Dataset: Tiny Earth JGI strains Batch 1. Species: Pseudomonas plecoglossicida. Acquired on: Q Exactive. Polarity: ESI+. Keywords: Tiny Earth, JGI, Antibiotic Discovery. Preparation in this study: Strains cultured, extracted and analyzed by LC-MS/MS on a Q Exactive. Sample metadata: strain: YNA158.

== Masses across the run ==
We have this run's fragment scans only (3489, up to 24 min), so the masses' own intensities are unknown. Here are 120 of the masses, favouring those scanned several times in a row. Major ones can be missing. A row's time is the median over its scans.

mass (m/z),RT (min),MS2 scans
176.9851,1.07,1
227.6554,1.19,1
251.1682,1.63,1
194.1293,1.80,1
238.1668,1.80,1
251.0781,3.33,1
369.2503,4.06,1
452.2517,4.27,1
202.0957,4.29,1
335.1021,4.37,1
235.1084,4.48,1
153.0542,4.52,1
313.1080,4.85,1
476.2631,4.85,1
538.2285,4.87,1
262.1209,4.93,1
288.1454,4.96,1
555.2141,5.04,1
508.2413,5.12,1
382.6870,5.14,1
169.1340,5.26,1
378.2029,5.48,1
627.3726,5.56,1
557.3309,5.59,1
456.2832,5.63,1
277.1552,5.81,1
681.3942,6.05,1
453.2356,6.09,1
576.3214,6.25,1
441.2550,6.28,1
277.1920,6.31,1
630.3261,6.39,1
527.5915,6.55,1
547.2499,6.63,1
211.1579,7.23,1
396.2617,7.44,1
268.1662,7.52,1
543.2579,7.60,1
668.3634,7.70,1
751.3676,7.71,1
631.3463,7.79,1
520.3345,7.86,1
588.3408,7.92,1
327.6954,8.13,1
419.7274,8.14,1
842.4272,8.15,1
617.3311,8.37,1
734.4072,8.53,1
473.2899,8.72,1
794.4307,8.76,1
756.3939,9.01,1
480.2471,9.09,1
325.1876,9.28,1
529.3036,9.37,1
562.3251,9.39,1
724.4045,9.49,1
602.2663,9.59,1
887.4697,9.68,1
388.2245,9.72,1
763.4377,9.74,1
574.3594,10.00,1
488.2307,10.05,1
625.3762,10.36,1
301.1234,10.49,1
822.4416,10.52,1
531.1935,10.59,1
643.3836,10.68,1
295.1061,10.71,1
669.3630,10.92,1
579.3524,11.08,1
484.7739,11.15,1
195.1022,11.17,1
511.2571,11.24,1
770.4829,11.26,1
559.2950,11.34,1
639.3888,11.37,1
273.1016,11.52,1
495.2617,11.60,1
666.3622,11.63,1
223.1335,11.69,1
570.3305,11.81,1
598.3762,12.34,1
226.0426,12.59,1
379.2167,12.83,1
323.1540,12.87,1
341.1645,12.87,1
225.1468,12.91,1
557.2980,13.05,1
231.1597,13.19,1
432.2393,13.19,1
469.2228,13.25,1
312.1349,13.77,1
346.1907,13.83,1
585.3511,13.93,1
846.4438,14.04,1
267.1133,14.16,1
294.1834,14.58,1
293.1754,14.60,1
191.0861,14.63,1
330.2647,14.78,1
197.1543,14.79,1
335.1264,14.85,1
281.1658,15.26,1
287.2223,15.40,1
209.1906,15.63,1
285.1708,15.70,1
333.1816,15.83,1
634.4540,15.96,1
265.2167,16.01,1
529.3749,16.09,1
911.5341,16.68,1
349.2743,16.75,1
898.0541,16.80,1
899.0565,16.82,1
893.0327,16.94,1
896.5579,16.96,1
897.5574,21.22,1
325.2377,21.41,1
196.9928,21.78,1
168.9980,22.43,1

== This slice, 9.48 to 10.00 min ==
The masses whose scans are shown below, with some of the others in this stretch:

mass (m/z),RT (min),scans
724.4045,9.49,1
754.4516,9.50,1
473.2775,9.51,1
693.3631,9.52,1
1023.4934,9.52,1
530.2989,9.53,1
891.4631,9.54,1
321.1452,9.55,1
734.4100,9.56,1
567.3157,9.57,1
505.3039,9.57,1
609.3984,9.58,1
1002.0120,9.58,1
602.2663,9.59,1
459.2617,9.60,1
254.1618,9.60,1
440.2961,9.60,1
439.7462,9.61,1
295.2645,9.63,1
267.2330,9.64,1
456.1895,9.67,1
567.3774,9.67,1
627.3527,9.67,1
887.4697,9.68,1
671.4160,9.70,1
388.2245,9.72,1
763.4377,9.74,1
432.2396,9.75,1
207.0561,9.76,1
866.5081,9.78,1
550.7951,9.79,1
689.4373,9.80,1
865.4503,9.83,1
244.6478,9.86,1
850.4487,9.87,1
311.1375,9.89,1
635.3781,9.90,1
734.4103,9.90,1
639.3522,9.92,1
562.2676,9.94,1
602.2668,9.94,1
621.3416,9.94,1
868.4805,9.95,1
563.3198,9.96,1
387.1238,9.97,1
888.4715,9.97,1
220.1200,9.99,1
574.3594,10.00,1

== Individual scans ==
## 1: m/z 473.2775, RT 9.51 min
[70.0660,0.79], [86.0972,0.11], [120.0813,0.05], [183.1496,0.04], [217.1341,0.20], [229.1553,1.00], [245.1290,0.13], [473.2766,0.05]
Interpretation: Ion C25H37N4O5+, likely [M+H]+ of C25H36N4O5; structure open. Class: Polypeptides.
Possible structures for C25H36N4O5 [M+H]+ (probability): CCC(C)C(NC(=O)C1CCCN1C(=O)C(Cc1ccccc1)NC(=O)C1CCCN1)C(=O)O (in silico) (16%) | CC(C)CC(NC(=O)C1CCCN1C(=O)C(Cc1ccccc1)NC(=O)C1CCCN1)C(=O)O (in silico) (5%) | none of these (79%)
Peaks: 473.2766: C25H37N4O5+ (precursor) | 245.1290: C14H17N2O2+ | 229.1553: C11H21N2O3+ | 217.1341: C13H17N2O+ | 183.1496: C10H19N2O+ | 120.0813: C8H10N+ | 86.0972: C5H12N+ | 70.0660: C4H8N+

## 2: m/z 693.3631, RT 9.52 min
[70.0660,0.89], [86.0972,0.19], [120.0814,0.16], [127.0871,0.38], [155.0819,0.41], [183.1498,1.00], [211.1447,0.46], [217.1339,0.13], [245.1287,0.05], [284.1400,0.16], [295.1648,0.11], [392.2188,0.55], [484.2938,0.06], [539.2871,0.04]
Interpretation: Ion C36H49N6O8+, likely [M+H]+ of C36H48N6O8; structure open.
Peaks: 539.2871: C29H39N4O6+ | 484.2938: C26H38N5O4+ | 392.2188: C20H30N3O5+ | 295.1648: C13H21N5O3+• | 284.1400: C16H18N3O2+ | 245.1287: C14H17N2O2+ | 217.1339: C13H17N2O+ | 211.1447: C11H19N2O2+ | 183.1498: C10H19N2O+ | 155.0819: C7H11N2O2+ | 127.0871: C6H11N2O+ | 120.0814: C8H10N+ | 86.0972: C5H12N+ | 70.0660: C4H8N+

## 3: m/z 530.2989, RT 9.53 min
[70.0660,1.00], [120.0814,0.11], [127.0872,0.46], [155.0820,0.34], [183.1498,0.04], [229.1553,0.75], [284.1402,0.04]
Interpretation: Ion C27H40N5O6+, likely [M+H]+ of C27H39N5O6; structure open.
Possible structures for C27H39N5O6 [M+H]+ (probability): CCC(C)C(NC(=O)C1CCCN1C(=O)C(Cc1ccccc1)NC(=O)C1CCCN1C(=O)CN)C(=O)O (49%) | CC(C)CC(NC(=O)C1CCCN1C(=O)C(Cc1ccccc1)NC(=O)C1CCCN1C(=O)CN)C(=O)O (21%) | none of these (30%)
Peaks: 284.1402: C16H18N3O2+ | 229.1553: C11H21N2O3+ | 183.1498: C10H19N2O+ | 155.0820: C7H11N2O2+ | 127.0872: C6H11N2O+ | 120.0814: C8H10N+ | 70.0660: C4H8N+

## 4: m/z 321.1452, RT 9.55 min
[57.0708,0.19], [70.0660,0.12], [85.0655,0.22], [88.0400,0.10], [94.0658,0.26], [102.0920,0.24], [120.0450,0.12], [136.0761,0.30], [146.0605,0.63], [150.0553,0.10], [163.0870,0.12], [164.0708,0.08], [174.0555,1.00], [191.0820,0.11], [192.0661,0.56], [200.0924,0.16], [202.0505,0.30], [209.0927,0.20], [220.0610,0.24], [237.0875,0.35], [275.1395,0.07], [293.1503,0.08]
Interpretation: Ion C16H21N2O5+, likely [M+H]+ of C16H20N2O5; structure open.
Possible structures for C16H20N2O5 [M+H]+ (probability): CCCCC(=O)NC(CC(=O)c1ccccc1NC=O)C(=O)O (in silico) (13%) | CC(C)CC(=O)NC(CC(=O)c1ccccc1NC=O)C(=O)O (in silico) (6%) | none of these (81%)
Peaks: 293.1503: C15H21N2O4+ (loss of CO) | 275.1395: C15H19N2O3+ (loss of CH2O2) | 237.0875: C11H13N2O4+ (loss of C5H8O) | 220.0610: C11H10NO4+ | 209.0927: C10H13N2O3+ | 202.0505: C11H8NO3+ | 200.0924: C9H14NO4+ | 192.0661: C10H10NO3+ | 191.0820: C10H11N2O2+ | 174.0555: C10H8NO2+ | 164.0708: C9H10NO2+ | 163.0870: C9H11N2O+ | 150.0553: C8H8NO2+ | 146.0605: C9H8NO+ | 136.0761: C8H10NO+ | 120.0450: C7H6NO+ | 102.0920: C5H12NO+ | 94.0658: C6H8N+ | 88.0400: C3H6NO2+ | 85.0655: C5H9O+ | 70.0660: C4H8N+ | 57.0708: C4H9+

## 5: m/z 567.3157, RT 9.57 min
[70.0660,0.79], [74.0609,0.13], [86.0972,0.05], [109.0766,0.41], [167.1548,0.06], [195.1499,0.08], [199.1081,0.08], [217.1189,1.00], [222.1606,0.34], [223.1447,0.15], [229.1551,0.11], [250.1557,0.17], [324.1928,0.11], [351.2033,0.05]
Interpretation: Small ions: 167.1548 C10H19N2+, 109.0766 C6H9N2+.

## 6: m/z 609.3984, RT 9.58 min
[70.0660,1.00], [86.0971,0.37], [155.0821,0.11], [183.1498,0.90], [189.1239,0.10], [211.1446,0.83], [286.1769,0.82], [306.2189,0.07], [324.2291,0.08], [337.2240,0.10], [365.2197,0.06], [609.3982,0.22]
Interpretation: Ion C30H53N6O7+, likely [M+H]+ of C30H52N6O7; structure open.
Peaks: 609.3982: C30H53N6O7+ (precursor) | 365.2197: C18H29N4O4+ | 324.2291: C17H30N3O3+ | 306.2189: C17H28N3O2+ | 286.1769: C13H24N3O4+ | 211.1446: C11H19N2O2+ | 189.1239: C8H17N2O3+ | 183.1498: C10H19N2O+ | 155.0821: C7H11N2O2+ | 86.0971: C5H12N+ | 70.0660: C4H8N+

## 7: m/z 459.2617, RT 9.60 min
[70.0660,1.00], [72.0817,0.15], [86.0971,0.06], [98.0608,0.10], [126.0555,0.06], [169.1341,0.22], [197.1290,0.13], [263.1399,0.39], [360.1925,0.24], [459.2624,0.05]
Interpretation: Ion C24H35N4O5+, likely [M+H]+ of C24H34N4O5; structure open.
Possible structures for C24H34N4O5 [M+H]+ (probability): CC(C)C(N)C(=O)N1CCCC1C(=O)N1CCCC1C(=O)NC(Cc1ccccc1)C(=O)O (in silico) (22%) | none of these (78%)
Peaks: 459.2624: C24H35N4O5+ (precursor) | 360.1925: C19H26N3O4+ (loss of C5H9NO) | 263.1399: C14H19N2O3+ | 197.1290: C10H17N2O2+ | 169.1341: C9H17N2O+ | 126.0555: C6H8NO2+ | 98.0608: C5H8NO+ | 86.0971: C5H12N+ | 72.0817: C4H10N+ | 70.0660: C4H8N+

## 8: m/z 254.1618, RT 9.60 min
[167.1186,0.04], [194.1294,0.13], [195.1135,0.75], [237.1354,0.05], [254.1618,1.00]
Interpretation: Tentatively Verpacamide A, NC(N)=NCCCC1NC(=O)C2CCCN2C1=O or a related isomer (C11H19N5O2, [M+H]+).
Peaks: 254.1618: C11H20N5O2+ (precursor) | 237.1354: C11H17N4O2+ (loss of NH3) | 195.1135: C10H15N2O2+ (loss of CH5N3) | 194.1294: C10H16N3O+ (loss of CH4N2O) | 167.1186: C9H15N2O+ (loss of C2H5N3O)

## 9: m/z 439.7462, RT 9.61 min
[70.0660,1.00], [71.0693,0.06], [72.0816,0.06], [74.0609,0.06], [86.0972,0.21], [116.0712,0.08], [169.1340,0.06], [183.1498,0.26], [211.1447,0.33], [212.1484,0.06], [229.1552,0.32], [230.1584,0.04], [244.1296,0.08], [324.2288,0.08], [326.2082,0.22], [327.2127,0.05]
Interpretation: Small ions: 169.1340 C9H17N2O+, 116.0712 C5H10NO2+, 86.0972 C5H12N+. Possible markers: 86.0972 (leucine or isoleucine immonium).

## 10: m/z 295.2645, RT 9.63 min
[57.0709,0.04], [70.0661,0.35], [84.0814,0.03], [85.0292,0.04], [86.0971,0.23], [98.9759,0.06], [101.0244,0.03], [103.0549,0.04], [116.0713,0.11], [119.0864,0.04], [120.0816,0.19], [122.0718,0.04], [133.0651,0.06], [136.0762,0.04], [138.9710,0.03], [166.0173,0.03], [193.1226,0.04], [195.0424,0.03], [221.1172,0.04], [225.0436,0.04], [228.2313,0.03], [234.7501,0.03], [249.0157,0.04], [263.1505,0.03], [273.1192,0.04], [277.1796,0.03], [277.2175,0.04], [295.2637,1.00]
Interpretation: Small ions: 86.0971 C5H12N+, 85.0292 C4H5O2+, 84.0814 C5H10N+. Possible markers: 86.0971 (leucine or isoleucine immonium).

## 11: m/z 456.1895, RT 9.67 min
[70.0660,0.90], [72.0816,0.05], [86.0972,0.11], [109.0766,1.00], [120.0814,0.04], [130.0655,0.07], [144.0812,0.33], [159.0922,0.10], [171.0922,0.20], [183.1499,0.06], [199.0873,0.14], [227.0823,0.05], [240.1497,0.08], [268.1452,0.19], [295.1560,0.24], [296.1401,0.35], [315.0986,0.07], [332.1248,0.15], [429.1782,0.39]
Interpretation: Best ion formula, uncertain: C22H26N5O6+.
Peaks: 429.1782: C21H25N4O6+ (loss of HCN) | 332.1248: C16H18N3O5+ | 315.0986: C16H15N2O5+ | 296.1401: C17H18N3O2+ | 268.1452: C16H18N3O+ | 240.1497: C15H18N3+ | 227.0823: C13H11N2O2+ | 199.0873: C12H11N2O+ | 183.1499: C10H19N2O+ | 171.0922: C11H11N2+ | 159.0922: C10H11N2+ | 144.0812: C10H10N+ | 130.0655: C9H8N+ | 120.0814: C8H10N+ | 109.0766: C6H9N2+ | 86.0972: C5H12N+ | 72.0816: C4H10N+ | 70.0660: C4H8N+

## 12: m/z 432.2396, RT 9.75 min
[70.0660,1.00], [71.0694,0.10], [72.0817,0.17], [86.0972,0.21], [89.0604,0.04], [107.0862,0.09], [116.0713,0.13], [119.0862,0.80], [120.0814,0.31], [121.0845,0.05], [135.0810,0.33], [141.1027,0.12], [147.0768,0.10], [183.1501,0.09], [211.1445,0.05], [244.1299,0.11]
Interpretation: Small ions: 147.0768 C5H11N2O3+, 141.1027 C7H13N2O+, 135.0810 C9H11O+, 120.0814 C8H10N+, 119.0862 C9H11+, 116.0713 C5H10NO2+, 107.0862 C8H11+, 86.0972 C5H12N+. Possible markers: 120.0814 (phenylalanine immonium), 86.0972 (leucine or isoleucine immonium).

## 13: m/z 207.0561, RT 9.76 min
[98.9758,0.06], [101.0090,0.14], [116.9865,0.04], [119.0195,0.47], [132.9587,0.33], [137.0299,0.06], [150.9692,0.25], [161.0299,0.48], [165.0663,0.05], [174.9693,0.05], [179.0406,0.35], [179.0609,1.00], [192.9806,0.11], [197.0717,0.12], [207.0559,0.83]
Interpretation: Likely phenazine-1-carboxylic acid, O=C(O)c1cccc2nc3ccccc3nc12 (C13H8N2O2, [M+H-H2O]+). Some main peaks are unassigned, so the spectrum may be mixed.

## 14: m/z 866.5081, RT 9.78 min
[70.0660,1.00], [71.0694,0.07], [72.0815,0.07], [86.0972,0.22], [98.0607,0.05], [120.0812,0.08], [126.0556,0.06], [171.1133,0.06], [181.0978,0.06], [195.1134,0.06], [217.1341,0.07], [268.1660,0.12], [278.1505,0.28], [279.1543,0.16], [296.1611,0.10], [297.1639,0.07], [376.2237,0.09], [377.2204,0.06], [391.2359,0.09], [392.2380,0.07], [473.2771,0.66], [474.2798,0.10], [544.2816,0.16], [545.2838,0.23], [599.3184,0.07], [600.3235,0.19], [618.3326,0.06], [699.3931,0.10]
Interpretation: Small ions: 171.1133 C8H15N2O2+, 126.0556 C6H8NO2+, 120.0812 C8H10N+, 98.0607 C5H8NO+, 86.0972 C5H12N+. Possible markers: 86.0972 (leucine or isoleucine immonium).

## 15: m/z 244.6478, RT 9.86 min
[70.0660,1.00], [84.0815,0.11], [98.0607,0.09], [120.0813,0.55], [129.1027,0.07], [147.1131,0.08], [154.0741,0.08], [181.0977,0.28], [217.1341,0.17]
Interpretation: No annotation.

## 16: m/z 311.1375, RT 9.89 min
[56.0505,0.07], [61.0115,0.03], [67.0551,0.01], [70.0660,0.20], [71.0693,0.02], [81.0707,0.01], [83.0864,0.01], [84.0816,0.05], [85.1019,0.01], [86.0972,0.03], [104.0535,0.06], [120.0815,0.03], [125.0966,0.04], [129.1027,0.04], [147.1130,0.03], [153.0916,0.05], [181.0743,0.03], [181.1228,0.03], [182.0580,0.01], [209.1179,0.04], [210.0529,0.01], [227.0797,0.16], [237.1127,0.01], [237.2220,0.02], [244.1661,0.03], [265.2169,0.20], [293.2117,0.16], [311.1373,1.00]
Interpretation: Small ions: 153.0916 C9H13O2+, 147.1130 C6H15N2O2+, 129.1027 C6H13N2O+, 125.0966 C8H13O+, 120.0815 C8H10N+, 86.0972 C5H12N+, 85.1019 C6H13+. Possible markers: 120.0815 (phenylalanine immonium).

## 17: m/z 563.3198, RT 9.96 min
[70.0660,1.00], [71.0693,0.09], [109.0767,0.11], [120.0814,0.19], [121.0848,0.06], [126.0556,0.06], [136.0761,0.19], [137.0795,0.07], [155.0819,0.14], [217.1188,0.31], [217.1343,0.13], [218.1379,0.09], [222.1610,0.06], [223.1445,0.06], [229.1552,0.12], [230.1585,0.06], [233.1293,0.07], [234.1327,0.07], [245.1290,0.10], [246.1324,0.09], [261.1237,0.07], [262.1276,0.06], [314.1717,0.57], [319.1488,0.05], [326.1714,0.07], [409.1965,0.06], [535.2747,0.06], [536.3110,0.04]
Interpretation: Small ions: 155.0819 C7H11N2O2+, 136.0761 C8H10NO+, 126.0556 C6H8NO2+, 120.0814 C8H10N+, 109.0767 C6H9N2+. Possible markers: 136.0761 (tyrosine immonium), 120.0814 (phenylalanine immonium).

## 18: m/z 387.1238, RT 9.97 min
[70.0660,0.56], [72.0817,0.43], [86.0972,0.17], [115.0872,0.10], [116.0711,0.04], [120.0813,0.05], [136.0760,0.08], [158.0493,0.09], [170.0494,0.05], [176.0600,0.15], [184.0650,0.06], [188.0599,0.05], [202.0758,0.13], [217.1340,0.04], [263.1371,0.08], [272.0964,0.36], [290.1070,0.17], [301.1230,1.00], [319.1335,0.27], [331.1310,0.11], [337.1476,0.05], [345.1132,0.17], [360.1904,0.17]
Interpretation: Mass differences fit C2H2O to 345.1132, C3H2O3 to 301.1230. Small ions: 136.0760 C8H10NO+, 115.0872 C5H11N2O+, 86.0972 C5H12N+. Possible markers: 86.0972 (leucine or isoleucine immonium).

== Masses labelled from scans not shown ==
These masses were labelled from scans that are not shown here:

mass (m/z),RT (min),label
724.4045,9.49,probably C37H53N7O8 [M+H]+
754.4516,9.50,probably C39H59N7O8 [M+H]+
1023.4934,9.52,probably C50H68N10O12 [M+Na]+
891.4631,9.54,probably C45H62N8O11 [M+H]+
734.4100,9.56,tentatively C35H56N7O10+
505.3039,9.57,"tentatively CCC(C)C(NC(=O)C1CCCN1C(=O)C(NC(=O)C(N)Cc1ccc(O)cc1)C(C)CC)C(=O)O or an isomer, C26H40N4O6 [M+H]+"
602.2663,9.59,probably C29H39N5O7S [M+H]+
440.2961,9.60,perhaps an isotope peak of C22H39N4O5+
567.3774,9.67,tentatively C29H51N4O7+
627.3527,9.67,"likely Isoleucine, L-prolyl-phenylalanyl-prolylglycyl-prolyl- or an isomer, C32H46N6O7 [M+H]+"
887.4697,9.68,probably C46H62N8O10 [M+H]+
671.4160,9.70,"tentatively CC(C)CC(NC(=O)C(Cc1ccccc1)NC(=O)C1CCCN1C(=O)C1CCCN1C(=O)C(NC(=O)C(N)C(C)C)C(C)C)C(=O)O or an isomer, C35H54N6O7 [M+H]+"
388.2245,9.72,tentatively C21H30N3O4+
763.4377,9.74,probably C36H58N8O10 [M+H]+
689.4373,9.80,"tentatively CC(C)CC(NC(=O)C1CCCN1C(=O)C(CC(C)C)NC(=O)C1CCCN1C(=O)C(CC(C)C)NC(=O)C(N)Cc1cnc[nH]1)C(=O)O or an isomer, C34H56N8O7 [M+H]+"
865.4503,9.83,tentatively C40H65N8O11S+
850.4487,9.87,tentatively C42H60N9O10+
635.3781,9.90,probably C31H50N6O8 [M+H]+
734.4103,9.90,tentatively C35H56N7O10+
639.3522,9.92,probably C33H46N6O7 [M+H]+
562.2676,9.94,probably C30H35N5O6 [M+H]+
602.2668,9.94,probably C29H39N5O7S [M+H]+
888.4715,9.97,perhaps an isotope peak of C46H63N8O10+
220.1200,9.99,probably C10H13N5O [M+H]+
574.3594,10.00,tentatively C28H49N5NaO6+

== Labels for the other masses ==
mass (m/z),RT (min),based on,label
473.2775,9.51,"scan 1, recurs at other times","probably C25H36N4O5 [M+H]+ (perhaps background, or a peak's tail)"
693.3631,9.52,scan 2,probably C36H48N6O8 [M+H]+
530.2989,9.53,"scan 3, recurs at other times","probably C27H39N5O6 [M+H]+ (perhaps background, or a peak's tail)"
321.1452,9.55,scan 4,probably C16H20N2O5 [M+H]+
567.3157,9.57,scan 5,unknown
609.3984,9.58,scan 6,probably C30H52N6O7 [M+H]+
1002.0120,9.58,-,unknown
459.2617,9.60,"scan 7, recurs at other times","probably C24H34N4O5 [M+H]+ (perhaps background, or a peak's tail)"
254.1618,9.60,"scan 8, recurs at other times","tentatively Verpacamide A or an isomer, C11H19N5O2 [M+H]+ (perhaps background, or a peak's tail)"
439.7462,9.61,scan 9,unknown
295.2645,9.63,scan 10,unknown
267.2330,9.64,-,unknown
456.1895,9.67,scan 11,tentatively C22H26N5O6+
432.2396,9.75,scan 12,unknown
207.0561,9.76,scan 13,"likely phenazine-1-carboxylic acid, C13H8N2O2 [M+H-H2O]+ (the spectrum may be mixed)"
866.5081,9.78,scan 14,unknown
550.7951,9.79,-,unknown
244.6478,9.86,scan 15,unknown
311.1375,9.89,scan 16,unknown
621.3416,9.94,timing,probably [M+H-H2O]+ of the molecule that gives 639.3522 (C33H46N6O7)
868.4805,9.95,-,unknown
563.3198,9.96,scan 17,unknown
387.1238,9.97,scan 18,unknown

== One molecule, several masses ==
- At 9.92 min, 2 masses probably come from one molecule, C33H46N6O7: 639.3522 [M+H]+ and 621.3416 [M+H-H2O]+.